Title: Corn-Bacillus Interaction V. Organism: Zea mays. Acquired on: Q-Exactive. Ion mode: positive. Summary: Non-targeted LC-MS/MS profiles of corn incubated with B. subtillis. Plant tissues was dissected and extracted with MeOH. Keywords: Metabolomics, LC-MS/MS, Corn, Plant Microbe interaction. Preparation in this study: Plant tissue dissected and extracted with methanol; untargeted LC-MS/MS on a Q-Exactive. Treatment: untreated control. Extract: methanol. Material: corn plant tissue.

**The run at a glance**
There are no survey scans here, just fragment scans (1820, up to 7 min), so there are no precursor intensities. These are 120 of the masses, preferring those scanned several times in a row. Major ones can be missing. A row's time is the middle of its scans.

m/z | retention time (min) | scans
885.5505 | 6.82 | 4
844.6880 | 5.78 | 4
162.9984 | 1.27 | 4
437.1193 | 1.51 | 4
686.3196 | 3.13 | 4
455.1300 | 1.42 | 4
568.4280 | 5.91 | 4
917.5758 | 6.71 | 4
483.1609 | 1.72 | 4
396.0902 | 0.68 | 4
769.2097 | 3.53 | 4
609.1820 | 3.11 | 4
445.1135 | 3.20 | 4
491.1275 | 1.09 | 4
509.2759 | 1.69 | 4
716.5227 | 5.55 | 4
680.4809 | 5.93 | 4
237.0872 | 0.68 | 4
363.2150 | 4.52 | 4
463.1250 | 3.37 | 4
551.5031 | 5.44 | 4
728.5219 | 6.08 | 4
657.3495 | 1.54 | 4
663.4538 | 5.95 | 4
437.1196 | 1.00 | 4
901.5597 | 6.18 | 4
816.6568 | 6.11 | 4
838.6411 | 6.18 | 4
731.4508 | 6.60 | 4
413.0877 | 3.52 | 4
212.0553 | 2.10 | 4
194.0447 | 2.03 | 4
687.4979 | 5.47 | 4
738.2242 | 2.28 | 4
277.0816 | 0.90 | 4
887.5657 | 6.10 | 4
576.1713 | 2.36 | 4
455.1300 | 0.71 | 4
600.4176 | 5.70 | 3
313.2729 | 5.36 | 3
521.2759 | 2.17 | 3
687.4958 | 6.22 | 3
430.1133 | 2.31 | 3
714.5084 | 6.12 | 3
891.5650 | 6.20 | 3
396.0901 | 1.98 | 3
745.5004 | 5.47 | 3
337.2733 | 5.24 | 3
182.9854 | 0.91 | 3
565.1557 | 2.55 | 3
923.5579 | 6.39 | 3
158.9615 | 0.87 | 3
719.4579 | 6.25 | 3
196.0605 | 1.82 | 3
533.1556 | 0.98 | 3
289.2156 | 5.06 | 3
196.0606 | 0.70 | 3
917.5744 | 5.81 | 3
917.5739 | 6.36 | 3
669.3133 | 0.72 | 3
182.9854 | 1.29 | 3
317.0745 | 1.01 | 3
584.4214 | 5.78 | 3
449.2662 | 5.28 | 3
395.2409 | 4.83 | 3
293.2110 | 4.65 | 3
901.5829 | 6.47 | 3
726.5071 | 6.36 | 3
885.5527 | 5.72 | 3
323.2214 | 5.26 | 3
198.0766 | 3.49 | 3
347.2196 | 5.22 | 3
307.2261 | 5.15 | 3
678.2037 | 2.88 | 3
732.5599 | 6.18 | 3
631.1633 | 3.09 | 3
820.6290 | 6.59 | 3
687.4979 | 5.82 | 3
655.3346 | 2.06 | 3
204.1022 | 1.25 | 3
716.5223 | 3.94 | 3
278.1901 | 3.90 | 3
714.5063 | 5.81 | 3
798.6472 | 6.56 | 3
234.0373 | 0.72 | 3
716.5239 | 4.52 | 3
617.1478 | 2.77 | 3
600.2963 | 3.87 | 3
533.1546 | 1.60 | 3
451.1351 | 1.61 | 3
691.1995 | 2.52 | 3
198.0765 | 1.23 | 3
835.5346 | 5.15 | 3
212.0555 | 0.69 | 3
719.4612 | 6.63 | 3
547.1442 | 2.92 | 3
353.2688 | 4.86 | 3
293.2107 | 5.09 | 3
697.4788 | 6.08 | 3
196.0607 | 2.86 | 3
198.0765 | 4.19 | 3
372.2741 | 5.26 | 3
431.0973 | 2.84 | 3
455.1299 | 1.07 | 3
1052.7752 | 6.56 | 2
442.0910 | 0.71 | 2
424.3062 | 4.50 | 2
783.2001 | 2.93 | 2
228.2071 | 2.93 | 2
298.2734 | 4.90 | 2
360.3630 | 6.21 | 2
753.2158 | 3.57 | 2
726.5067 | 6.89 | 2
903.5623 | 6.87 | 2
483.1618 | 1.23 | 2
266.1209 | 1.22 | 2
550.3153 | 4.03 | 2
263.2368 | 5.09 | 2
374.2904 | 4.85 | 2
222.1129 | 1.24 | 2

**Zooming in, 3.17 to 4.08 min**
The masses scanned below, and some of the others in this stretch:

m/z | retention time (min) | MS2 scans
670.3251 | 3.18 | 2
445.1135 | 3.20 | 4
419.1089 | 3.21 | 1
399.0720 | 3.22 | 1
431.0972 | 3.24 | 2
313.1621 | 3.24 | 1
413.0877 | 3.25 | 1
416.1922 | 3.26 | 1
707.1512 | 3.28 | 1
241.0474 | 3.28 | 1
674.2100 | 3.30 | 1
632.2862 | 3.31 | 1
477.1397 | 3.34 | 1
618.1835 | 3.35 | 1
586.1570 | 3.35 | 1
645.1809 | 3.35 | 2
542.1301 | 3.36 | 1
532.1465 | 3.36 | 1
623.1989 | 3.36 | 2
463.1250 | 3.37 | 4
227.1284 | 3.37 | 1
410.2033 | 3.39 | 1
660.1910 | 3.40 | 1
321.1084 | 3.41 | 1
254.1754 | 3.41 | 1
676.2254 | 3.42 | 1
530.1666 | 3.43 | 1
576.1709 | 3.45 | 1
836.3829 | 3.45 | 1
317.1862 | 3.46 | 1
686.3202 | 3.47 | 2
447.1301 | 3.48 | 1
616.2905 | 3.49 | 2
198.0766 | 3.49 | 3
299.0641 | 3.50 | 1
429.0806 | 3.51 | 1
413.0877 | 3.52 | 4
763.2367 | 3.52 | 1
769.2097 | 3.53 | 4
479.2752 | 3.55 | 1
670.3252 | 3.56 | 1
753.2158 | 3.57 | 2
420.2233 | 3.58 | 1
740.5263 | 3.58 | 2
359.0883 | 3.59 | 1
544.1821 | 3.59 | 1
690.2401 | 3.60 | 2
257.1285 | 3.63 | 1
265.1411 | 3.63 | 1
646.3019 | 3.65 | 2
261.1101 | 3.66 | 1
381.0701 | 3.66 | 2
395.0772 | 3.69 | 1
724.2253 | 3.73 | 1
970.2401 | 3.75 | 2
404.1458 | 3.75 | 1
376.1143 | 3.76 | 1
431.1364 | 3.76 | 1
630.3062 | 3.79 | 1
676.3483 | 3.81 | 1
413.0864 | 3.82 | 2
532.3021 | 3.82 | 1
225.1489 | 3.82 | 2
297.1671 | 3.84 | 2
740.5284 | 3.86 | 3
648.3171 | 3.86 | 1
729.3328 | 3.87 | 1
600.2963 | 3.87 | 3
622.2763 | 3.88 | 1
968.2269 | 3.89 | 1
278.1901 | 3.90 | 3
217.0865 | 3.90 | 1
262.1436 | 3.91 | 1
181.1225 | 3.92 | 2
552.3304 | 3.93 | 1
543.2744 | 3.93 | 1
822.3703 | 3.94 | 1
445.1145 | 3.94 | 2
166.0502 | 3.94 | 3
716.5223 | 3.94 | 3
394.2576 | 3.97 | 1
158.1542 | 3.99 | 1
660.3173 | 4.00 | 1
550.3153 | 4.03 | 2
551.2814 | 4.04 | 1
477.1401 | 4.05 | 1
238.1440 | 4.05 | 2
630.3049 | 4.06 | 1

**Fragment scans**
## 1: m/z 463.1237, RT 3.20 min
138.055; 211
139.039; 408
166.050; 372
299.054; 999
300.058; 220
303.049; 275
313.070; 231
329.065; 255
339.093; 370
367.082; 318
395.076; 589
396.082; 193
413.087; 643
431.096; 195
Composition C22H23O11+; not identified further.
Fragment ions: 431.096 C21H19O10+ (CH4O lost); 413.087 C21H17O9+; 395.076 C21H15O8+; 367.082 C20H15O7+; 329.065 C17H13O7+ (C5H10O4 lost); 313.070 C17H13O6+ (C5H10O5 lost); 303.049 C15H11O7+ (C7H12O4 lost); 299.054 C16H11O6+ (C6H12O5 lost); 139.039 C7H7O3+

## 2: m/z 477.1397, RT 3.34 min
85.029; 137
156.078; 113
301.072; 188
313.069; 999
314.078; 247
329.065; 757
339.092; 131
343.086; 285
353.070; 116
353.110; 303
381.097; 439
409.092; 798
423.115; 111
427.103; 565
Ion C23H25O11+, likely [M+H]+ of C23H24O11; structure open.
Fragment ions: 427.103 C22H19O9+; 409.092 C22H17O8+; 381.097 C21H17O7+; 339.092 C12H19O11+ (C11H6 lost); 329.065 C17H13O7+ (C6H12O4 lost); 314.078 C17H14O6+•; 85.029 C4H5O2+

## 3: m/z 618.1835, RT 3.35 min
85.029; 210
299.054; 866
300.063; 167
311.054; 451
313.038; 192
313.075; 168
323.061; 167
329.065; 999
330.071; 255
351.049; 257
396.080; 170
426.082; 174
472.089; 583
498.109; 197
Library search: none. No confident formula.

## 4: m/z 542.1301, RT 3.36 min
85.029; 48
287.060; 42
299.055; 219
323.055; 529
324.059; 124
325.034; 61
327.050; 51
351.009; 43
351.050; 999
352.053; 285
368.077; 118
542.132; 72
Best ion formula, uncertain: C26H24NO12+.
Fragment ions: 542.132 C26H24NO12+ (precursor); 368.077 C19H14NO7+ (C7H10O5 lost); 351.050 C19H11O7+ (C7H13NO5 lost); 327.050 C17H11O7+; 325.034 C17H9O7+; 323.055 C18H11O6+; 299.055 C16H11O6+; 85.029 C4H5O2+

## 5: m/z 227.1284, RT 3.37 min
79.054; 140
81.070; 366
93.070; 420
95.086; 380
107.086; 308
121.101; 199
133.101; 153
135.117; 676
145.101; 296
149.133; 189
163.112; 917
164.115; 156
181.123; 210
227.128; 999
Ion C12H19O4+, likely [M+H]+ of C12H18O4; structure open.
Fragment ions: 227.128 C12H19O4+ (precursor); 181.123 C11H17O2+ (CH2O2 lost); 163.112 C11H15O+ (CH2O2 + H2O lost); 149.133 C11H17+ (CH2O4 lost); 145.101 C11H13+; 135.117 C10H15+ (C2H4O4 lost); 133.101 C10H13+ (C2H6O4 lost); 121.101 C9H13+ (C3H6O4 lost); 107.086 C8H11+ (C4H8O4 lost); 95.086 C7H11+ (C5H8O4 lost); 93.070 C7H9+ (C5H10O4 lost); 81.070 C6H9+ (C6H10O4 lost); 79.054 C6H7+ (C6H12O4 lost)

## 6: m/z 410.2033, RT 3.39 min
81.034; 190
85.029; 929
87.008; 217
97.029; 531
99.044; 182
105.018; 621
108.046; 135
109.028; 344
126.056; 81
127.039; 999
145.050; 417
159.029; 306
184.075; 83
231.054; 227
Ion C17H32NO10+, likely [M+NH4]+ of C17H28O10; structure open.
Structure candidates for C17H28O10 [M+NH4]+, most likely first: CCCCCCCC(=O)OC1OC(COC(=O)CC(=O)O)C(O)C(O)C1O (in silico): 19%; none of these: 81%
Fragment ions: 184.075 C12H10NO+; 159.029 C6H7O5+; 145.050 C6H9O4+; 127.039 C6H7O3+; 109.028 C6H5O2+; 105.018 C3H5O4+; 99.044 C5H7O2+; 97.029 C5H5O2+; 87.008 C3H3O3+; 85.029 C4H5O2+; 81.034 C5H5O+

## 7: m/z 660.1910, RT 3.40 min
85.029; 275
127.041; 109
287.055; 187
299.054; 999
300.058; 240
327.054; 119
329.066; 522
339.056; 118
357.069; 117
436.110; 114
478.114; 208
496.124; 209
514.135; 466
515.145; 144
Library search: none. No confident formula. Losses from the precursor: C6H10O4 to 514.135. By mass alone: 85.029 C4H5O2+.

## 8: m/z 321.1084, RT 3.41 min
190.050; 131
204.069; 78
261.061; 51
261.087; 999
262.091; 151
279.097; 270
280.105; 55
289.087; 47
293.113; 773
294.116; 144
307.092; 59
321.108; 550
Ion C15H17N2O6+, likely [M+H]+ of C15H16N2O6; structure open.
Fragment ions: 321.108 C15H17N2O6+ (precursor); 307.092 C14H15N2O6+ (CH2 lost); 293.113 C14H17N2O5+ (CO lost); 279.097 C13H15N2O5+ (C2H2O lost); 261.087 C13H13N2O4+ (C2H4O2 lost); 190.050 C10H8NO3+ (C5H9NO3 lost)

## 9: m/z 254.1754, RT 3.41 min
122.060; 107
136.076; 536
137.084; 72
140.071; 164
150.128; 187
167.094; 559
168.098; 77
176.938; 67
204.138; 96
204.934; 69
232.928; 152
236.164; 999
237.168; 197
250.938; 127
Ion C14H24NO3+, likely [M+H]+ of C14H23NO3; structure open.
Fragment ions: 236.164 C14H22NO2+ (H2O lost); 204.138 C13H18NO+; 167.094 C9H13NO2+•; 150.128 C10H16N+ (C4H8O3 lost); 140.071 C7H10NO2+ (C7H14O lost); 136.076 C8H10NO+ (C6H14O2 lost); 122.060 C7H8NO+ (C7H16O2 lost)

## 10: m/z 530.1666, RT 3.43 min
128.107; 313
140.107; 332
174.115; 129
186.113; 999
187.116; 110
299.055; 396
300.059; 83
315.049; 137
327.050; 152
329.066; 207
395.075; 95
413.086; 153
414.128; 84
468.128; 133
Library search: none. No confident formula. By mass alone: 140.107 C8H14NO+, 128.107 C7H14NO+.

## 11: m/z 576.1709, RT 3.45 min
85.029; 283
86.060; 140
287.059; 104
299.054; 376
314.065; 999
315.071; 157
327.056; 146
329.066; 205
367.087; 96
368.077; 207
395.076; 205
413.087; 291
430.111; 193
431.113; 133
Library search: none. Tentative formulas, best first: C27H30NO13+, score 0.90. If C27H30NO13+: fragment formulas: 431.113 C25H19O7+, 413.087 C21H17O9+, 395.076 C21H15O8+, 368.077 C19H14NO7+, 367.087 C13H19O12+, 329.066 C17H13O7+, 327.056 C10H15O12+, 314.065 C16H12NO6+, 299.054 C16H11O6+, 85.029 C4H5O2+. Losses from the precursor: C6H10O4 to 430.111.

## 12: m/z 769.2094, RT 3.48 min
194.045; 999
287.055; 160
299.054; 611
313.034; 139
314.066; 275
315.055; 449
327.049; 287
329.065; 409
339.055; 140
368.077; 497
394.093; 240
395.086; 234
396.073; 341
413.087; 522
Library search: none. No confident formula.

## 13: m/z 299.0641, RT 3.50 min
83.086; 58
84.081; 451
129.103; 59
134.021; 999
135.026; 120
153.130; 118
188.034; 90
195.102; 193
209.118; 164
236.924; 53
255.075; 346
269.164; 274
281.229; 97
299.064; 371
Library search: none. No confident formula. Losses from the precursor: CO2 to 255.075. By mass alone: 84.081 C5H10N+. Possible markers: 84.081 (lysine or pipecolate immonium).

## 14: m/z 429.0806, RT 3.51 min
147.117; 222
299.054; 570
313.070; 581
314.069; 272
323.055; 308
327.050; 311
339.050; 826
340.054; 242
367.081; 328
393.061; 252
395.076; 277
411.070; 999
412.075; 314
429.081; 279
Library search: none. Tentative formulas, best first: C15H18N4O9P+, score 0.40. Losses from the precursor: H2O to 411.070, 2 H2O to 393.061. By mass alone: 147.117 C11H15+.

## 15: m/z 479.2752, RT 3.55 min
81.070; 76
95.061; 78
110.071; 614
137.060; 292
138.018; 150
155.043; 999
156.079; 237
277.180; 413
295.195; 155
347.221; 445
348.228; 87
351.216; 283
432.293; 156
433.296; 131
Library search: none. No confident formula. By mass alone: 137.060 C8H9O2+, 110.071 C5H8N3+, 95.061 C5H7N2+, 81.070 C6H9+. Possible markers: 110.071 (histidine immonium).

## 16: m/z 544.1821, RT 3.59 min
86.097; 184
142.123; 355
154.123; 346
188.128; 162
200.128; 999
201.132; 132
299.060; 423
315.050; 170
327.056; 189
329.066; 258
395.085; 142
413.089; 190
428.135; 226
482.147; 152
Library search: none. No confident formula. By mass alone: 154.123 C9H16NO+, 142.123 C8H16NO+, 86.097 C5H12N+. Possible markers: 86.097 (leucine or isoleucine immonium).

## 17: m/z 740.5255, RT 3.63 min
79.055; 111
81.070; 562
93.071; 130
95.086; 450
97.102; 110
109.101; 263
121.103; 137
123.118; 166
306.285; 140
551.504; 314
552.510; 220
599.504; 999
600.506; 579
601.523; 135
phosphatidylethanolamine; PE 36:4; C41H74NO8P; [M+H]+. Only the total of carbons and double bonds is known.
Fragment ions: 599.504 C39H67O4+ (C2H8NO4P lost); 551.504 C35H67O4+ (C6H8NO4P lost); 109.101 C8H13+; 95.086 C7H11+; 93.071 C7H9+; 81.070 C6H9+; 79.055 C6H7+

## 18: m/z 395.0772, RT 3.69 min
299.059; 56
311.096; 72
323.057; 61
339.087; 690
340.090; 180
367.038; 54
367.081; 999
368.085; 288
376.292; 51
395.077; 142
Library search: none. Tentative formulas, best first: C16H20NaO8S+, score 0.19. Losses from the precursor: CO to 367.081.

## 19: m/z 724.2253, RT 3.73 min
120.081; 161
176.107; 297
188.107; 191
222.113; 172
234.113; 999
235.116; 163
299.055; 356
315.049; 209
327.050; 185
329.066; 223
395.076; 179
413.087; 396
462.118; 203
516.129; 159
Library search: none. No confident formula. By mass alone: 120.081 C8H10N+. Possible markers: 120.081 (phenylalanine immonium).

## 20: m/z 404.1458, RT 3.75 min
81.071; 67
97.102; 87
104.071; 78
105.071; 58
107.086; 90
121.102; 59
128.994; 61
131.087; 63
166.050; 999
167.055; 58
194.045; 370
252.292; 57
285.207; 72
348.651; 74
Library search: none. No confident formula. By mass alone: 107.086 C8H11+, 104.071 C4H10NO2+, 97.102 C7H13+.

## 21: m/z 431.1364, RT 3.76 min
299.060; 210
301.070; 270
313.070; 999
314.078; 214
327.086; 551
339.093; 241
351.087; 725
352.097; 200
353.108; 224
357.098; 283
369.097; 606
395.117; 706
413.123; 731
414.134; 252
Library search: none. No confident formula.

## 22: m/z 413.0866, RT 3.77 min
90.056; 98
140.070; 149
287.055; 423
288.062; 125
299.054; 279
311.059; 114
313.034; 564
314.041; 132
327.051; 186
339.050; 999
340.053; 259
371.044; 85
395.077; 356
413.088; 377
Composition C21H17O9+; not identified further.
Fragment ions: 413.088 C21H17O9+ (precursor); 395.077 C21H15O8+ (H2O lost); 339.050 C18H11O7+ (C3H6O2 lost); 327.051 C17H11O7+ (C4H6O2 lost); 314.041 C16H10O7+•; 313.034 C16H9O7+ (C5H8O2 lost); 299.054 C16H11O6+ (C5H6O3 lost); 288.062 C15H12O6+•; 287.055 C15H11O6+ (C6H6O3 lost)

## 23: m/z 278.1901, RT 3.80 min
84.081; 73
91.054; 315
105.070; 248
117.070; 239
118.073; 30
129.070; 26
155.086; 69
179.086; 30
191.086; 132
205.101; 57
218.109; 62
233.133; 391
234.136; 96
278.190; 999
[M+H]+, C20H23N, CN(C)CCC=C1c2ccccc2CCc2ccccc21, Amitriptyline [level 2]. (Benzenoids / Dibenzocycloheptenes).
Fragment ions: 278.190 C20H24N+ (precursor); 233.133 C18H17+ (C2H7N lost); 218.109 C17H14+•; 205.101 C16H13+ (C4H11N lost); 191.086 C15H11+ (C5H13N lost); 179.086 C14H11+ (C6H13N lost); 155.086 C12H11+ (C8H13N lost); 129.070 C10H9+ (C10H15N lost); 117.070 C9H9+ (C11H15N lost); 105.070 C8H9+ (C12H15N lost); 91.054 C7H7+ benzyl/tropylium; 84.081 C5H10N+ (C15H14 lost)

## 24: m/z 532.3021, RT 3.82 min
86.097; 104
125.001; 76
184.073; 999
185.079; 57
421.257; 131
A weak lead: PC 18:3, C26H46NO8P, [M+H]+.
Fragment ions: 184.073 C5H15NO4P+; 86.097 C5H12N+

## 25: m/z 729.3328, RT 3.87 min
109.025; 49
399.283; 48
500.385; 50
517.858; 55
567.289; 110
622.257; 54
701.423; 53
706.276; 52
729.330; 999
Best ion formula, uncertain: C33H54NaO16+. A better scan would help confirm this.

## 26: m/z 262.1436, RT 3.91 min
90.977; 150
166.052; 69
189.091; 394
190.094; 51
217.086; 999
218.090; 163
Best ion formula, uncertain: C15H20NO3+.
Fragment ions: 217.086 C13H13O3+ (C2H7N lost); 189.091 C12H13O2+ (C3H7NO lost)

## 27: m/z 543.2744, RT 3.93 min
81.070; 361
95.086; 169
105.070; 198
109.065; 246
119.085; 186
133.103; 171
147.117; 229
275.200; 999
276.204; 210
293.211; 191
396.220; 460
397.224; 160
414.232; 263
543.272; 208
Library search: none. No confident formula. Losses from the precursor: C5H7NO3 to 414.232. By mass alone: 147.117 C11H15+, 119.085 C9H11+, 109.065 C7H9O+, 105.070 C8H9+, 95.086 C7H11+, 81.070 C6H9+.

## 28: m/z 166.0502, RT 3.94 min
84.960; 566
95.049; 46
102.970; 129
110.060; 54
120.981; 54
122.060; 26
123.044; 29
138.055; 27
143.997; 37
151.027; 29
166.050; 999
Likely calcium adduct ion: CaC2H12N3O3+.

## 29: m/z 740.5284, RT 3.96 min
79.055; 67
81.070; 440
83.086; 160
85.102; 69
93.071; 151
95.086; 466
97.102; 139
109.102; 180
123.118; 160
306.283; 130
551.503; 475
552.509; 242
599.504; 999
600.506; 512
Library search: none. No confident formula. By mass alone: 95.086 C7H11+, 81.070 C6H9+, 79.055 C6H7+.

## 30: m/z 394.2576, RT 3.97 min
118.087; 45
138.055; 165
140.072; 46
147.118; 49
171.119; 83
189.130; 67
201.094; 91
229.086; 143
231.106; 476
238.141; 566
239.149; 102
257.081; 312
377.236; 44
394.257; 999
Best ion formula, uncertain: C20H37NNaO5+. Another ion of the same compound would help confirm this.

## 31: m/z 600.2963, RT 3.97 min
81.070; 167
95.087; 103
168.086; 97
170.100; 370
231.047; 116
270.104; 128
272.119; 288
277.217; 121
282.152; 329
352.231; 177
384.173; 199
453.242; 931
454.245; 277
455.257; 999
Best ion formula, uncertain: C25H42N7O10+. This spectrum alone may not be enough to confirm it.
Fragment ions: 384.173 C12H26N5O9+; 352.231 C12H30N7O5+; 282.152 C7H20N7O5+; 277.217 C18H29O2+; 272.119 C18H14N3+; 270.104 C6H16N5O7+; 168.086 C5H14NO5+; 81.070 C6H9+

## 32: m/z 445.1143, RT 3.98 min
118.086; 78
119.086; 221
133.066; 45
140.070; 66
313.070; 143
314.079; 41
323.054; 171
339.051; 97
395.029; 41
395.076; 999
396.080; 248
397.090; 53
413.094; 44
Best ion formula, uncertain: C22H21O10+.
Fragment ions: 395.076 C21H15O8+; 339.051 C18H11O7+ (C4H10O3 lost); 323.054 C18H11O6+ (C4H10O4 lost); 313.070 C17H13O6+ (C5H8O4 lost); 119.086 C9H11+

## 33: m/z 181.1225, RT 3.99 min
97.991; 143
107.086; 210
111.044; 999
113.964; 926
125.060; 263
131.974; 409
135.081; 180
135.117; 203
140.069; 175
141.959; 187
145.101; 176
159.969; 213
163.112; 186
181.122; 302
Ion C11H17O2+, likely [M+H]+ of C11H16O2; structure open.
Fragment ions: 181.122 C11H17O2+ (precursor); 163.112 C11H15O+ (H2O lost); 145.101 C11H13+ (2 H2O lost); 135.117 C10H15+ (CH2O2 lost); 135.081 C9H11O+ (C2H6O lost); 125.060 C7H9O2+ (C4H8 lost); 111.044 C6H7O2+ (C5H10 lost); 107.086 C8H11+ (C3H6O2 lost)

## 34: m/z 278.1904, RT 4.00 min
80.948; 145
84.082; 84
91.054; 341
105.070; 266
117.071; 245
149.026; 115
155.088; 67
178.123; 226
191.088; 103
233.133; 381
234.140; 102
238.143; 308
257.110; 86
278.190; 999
Composition C20H24N+; not identified further.

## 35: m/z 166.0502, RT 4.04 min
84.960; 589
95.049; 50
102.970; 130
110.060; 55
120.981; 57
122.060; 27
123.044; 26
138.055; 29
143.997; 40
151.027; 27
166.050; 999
Likely calcium adduct ion: CaC2H12N3O3+.

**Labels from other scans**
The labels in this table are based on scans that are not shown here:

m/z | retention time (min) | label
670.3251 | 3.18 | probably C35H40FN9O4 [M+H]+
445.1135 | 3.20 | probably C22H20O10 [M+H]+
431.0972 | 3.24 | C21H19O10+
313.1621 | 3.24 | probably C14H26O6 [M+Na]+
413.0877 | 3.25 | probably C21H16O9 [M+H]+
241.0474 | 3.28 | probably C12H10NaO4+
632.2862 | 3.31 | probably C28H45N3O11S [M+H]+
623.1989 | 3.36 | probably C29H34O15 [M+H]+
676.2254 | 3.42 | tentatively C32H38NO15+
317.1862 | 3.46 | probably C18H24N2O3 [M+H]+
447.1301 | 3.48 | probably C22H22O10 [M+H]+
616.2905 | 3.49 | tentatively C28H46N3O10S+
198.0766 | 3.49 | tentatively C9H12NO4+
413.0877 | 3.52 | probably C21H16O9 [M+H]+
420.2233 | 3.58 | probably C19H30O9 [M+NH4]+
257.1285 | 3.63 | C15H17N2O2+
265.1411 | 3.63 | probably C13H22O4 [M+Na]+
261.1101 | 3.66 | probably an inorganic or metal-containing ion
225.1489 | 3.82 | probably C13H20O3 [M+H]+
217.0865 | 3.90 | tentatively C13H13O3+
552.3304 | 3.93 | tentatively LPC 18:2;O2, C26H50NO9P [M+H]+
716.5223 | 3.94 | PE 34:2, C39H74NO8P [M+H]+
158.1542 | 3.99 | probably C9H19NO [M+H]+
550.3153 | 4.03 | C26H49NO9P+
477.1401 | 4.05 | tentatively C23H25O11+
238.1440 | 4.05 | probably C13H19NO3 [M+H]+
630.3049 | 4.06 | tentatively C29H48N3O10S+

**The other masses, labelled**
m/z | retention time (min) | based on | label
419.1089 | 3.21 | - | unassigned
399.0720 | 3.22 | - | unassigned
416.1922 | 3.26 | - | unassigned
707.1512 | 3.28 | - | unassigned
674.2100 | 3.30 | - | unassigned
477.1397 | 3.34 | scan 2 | probably C23H24O11 [M+H]+
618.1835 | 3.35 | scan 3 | unassigned
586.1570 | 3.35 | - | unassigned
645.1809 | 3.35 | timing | probably [M+Na]+ of the molecule that gives 623.1989 (C29H34O15)
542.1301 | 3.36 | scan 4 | tentatively C26H24NO12+
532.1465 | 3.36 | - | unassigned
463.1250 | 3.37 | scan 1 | C22H23O11+
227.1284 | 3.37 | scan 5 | probably C12H18O4 [M+H]+
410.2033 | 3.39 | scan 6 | probably C17H28O10 [M+NH4]+
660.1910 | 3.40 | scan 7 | unassigned
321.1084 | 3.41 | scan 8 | probably C15H16N2O6 [M+H]+
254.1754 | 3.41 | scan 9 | probably C14H23NO3 [M+H]+
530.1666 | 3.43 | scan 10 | unassigned
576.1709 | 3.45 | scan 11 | unassigned
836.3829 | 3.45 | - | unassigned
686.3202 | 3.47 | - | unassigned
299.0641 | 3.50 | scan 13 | unassigned
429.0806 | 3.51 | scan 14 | unassigned
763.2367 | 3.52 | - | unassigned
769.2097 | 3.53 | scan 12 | unassigned
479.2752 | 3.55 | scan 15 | unassigned
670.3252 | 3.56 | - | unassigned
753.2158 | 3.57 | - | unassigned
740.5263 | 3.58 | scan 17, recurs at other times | PE 36:4, C41H74NO8P [M+H]+ (perhaps background, or a peak's tail)
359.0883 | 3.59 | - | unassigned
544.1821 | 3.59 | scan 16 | unassigned
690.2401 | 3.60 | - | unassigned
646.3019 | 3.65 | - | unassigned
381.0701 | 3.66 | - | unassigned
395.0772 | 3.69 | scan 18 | unassigned
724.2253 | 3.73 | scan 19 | unassigned
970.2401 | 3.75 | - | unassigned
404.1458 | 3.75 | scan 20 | unassigned
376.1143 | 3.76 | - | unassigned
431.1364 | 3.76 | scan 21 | unassigned
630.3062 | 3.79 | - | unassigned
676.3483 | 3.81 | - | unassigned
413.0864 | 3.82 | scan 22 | C21H17O9+
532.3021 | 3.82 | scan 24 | tentatively PC 18:3, C26H46NO8P [M+H]+
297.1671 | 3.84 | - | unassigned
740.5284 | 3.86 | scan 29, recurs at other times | unassigned (perhaps background, or a peak's tail)
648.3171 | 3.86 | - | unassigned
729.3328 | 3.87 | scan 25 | tentatively C33H54NaO16+
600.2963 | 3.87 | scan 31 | tentatively C25H42N7O10+
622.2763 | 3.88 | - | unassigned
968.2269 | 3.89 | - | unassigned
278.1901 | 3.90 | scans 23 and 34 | putatively Amitriptyline, C20H23N [M+H]+
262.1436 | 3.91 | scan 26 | tentatively C15H20NO3+
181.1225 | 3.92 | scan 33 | probably C11H16O2 [M+H]+
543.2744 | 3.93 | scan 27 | unassigned
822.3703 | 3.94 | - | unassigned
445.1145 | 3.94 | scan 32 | tentatively C22H21O10+
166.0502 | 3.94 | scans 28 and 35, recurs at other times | probably a calcium adduct ion (perhaps background, or a peak's tail)
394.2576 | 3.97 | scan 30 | tentatively C20H37NNaO5+
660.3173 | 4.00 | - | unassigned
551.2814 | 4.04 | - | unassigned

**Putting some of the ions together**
- At 3.36 min, 2 masses probably come from one molecule, C29H34O15: 623.1989 [M+H]+ and 645.1809 [M+Na]+.